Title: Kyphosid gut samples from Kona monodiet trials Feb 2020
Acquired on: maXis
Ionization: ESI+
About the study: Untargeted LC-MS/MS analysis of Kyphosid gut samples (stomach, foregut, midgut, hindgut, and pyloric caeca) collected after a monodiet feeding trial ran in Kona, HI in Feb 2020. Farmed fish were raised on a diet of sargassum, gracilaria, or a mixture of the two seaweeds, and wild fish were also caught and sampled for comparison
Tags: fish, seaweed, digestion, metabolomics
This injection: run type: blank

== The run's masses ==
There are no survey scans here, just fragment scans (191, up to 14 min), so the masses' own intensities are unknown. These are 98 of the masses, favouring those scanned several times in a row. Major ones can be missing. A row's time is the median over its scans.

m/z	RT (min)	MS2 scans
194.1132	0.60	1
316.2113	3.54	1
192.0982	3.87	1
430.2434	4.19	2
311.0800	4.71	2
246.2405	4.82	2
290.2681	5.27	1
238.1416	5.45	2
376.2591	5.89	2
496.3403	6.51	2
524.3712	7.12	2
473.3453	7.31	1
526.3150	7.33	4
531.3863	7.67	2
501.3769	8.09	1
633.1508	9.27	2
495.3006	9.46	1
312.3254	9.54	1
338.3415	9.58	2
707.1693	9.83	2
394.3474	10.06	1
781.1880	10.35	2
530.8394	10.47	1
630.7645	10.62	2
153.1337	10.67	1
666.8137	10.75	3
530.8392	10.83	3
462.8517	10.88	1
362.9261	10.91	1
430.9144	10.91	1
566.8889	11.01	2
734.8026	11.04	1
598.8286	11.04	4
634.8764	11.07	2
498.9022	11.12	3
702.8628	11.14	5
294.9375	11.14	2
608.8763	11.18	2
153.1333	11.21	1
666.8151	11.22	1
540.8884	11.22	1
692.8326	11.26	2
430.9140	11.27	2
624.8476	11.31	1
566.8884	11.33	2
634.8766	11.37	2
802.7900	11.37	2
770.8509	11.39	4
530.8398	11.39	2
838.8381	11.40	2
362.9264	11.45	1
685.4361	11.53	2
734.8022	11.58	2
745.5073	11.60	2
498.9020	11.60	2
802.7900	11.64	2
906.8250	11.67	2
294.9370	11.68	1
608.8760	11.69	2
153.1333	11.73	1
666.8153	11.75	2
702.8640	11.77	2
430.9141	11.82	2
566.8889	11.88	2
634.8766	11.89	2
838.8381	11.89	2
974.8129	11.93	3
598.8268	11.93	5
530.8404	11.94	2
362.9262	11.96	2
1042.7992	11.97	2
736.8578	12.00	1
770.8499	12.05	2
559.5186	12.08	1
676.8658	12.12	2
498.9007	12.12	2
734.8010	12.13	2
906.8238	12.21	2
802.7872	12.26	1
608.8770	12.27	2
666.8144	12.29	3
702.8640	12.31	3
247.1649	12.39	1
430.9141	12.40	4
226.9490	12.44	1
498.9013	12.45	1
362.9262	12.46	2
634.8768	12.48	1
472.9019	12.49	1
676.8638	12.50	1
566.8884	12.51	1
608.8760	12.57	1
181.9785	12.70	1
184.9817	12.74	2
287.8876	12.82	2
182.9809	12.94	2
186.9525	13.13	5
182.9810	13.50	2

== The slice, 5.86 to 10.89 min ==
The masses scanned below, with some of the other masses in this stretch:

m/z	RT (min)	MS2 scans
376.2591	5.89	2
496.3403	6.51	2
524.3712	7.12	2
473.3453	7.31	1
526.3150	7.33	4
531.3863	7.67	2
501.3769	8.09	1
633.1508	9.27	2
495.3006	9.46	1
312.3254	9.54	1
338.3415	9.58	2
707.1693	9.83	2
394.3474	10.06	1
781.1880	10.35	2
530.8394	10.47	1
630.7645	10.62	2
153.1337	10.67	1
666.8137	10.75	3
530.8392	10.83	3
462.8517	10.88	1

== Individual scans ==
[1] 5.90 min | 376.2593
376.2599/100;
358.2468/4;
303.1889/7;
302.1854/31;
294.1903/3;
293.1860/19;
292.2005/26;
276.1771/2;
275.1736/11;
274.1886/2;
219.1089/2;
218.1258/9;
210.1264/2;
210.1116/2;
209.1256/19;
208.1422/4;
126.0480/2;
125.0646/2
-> Best ion formula, uncertain: C21H34N3O3+. The call may need more than this one scan. (p = 0.60).
Chance of each structure for C21H33N3O3 [M+H]+:
  CC(C)(C)C(=O)Nc1cc(NC(=O)C(C)(C)C)cc(NC(=O)C(C)(C)C)c1, p=0.28
  N-[3,5-bis(2-methylbutanoylamino)phenyl]-2-methylbutanamide, CCC(C)C(=O)Nc1cc(NC(=O)C(C)CC)cc(NC(=O)C(C)CC)c1, p=0.03
  something else, p=0.69
Peak formulas, by exact mass:
  210.1116 = C11H16NO3+
  292.2005 = C16H26N3O2+ (C5H8O lost)
  293.1860 = C16H25N2O3+ (C5H9N lost)
  302.1854 = C17H24N3O2+ (C4H10O lost)
  376.2599 = precursor

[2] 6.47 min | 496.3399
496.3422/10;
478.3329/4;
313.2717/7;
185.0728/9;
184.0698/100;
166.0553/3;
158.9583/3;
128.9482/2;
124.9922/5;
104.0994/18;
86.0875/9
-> Composition C24H51NO7P+; not identified further.

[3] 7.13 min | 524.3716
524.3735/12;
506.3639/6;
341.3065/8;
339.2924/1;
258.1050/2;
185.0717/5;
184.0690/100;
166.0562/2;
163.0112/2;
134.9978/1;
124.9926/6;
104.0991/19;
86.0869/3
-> Composition C26H55NO7P+; not identified further. This scan alone may not settle the call.

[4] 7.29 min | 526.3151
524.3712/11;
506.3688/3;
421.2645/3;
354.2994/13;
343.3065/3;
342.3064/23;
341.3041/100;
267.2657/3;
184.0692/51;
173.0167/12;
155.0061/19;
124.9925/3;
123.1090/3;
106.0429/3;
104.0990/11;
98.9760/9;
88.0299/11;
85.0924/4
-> Composition C24H49NO9P+; not identified further. This scan alone may not settle the call.

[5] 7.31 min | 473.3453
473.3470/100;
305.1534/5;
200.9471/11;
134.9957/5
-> Best ion formula, uncertain: C24H50NaO7+.

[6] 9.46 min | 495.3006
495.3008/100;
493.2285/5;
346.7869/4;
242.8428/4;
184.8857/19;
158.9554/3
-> Best ion formula, uncertain: C33H39N2O2+.

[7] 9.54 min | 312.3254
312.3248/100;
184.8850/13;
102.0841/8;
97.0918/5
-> Composition C20H42NO+; not identified further. This scan alone may not settle the call.

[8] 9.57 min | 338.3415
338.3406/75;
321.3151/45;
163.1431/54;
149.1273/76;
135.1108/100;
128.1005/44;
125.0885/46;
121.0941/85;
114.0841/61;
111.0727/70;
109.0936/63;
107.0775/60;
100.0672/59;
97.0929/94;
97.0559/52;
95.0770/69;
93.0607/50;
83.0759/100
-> Composition C22H44NO+; not identified further. This scan alone may not settle the call. Much of the strong signal is not assigned to this ion.

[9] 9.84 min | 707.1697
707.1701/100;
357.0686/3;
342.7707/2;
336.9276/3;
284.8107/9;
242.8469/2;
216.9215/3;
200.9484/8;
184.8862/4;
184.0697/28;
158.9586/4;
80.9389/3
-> Likely siloxane background ion. This scan alone may not settle the call. (p = 0.93)

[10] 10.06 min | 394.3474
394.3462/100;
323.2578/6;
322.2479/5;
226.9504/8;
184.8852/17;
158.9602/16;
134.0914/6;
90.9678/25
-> Composition C28H44N+; not identified further. This scan alone may not settle the call.

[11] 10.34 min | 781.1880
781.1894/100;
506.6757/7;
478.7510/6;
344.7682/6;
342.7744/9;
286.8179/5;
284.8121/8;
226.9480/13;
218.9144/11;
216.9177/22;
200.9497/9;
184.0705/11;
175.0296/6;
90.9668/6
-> Likely siloxane background ion. This scan alone may not settle the call. (p = 0.93)

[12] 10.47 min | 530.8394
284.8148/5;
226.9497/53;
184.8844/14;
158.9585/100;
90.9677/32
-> Likely inorganic or metal-containing ion. (p = 0.65)

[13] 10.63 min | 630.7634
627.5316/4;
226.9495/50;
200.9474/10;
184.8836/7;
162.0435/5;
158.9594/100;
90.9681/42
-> Likely inorganic or metal-containing ion. (p = 0.80)

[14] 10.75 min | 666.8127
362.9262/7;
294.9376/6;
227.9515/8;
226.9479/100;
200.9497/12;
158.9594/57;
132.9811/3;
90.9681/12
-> Likely inorganic or metal-containing ion. (p = 0.80)

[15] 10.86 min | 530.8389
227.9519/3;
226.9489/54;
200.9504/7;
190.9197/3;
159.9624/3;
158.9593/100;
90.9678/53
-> Likely inorganic or metal-containing ion. (p = 0.65)

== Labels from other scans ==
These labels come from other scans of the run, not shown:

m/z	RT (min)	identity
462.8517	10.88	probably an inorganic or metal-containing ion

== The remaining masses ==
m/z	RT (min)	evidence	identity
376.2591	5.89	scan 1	tentatively C21H34N3O3+
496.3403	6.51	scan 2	probably C24H51NO7P+
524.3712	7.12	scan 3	probably C26H55NO7P+
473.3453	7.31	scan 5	tentatively C24H50NaO7+
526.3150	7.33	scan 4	probably C24H49NO9P+
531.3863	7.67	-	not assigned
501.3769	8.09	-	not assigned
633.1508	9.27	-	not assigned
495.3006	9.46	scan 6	tentatively C33H39N2O2+
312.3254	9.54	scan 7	probably C20H42NO+
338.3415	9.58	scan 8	probably C22H44NO+ (the spectrum may be mixed)
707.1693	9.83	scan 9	probably a siloxane background ion
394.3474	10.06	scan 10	probably C28H44N+
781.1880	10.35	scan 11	probably a siloxane background ion
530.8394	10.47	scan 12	probably an inorganic or metal-containing ion
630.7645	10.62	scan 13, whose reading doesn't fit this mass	not assigned
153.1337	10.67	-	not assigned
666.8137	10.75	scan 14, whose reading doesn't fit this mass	not assigned
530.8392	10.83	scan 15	probably an inorganic or metal-containing ion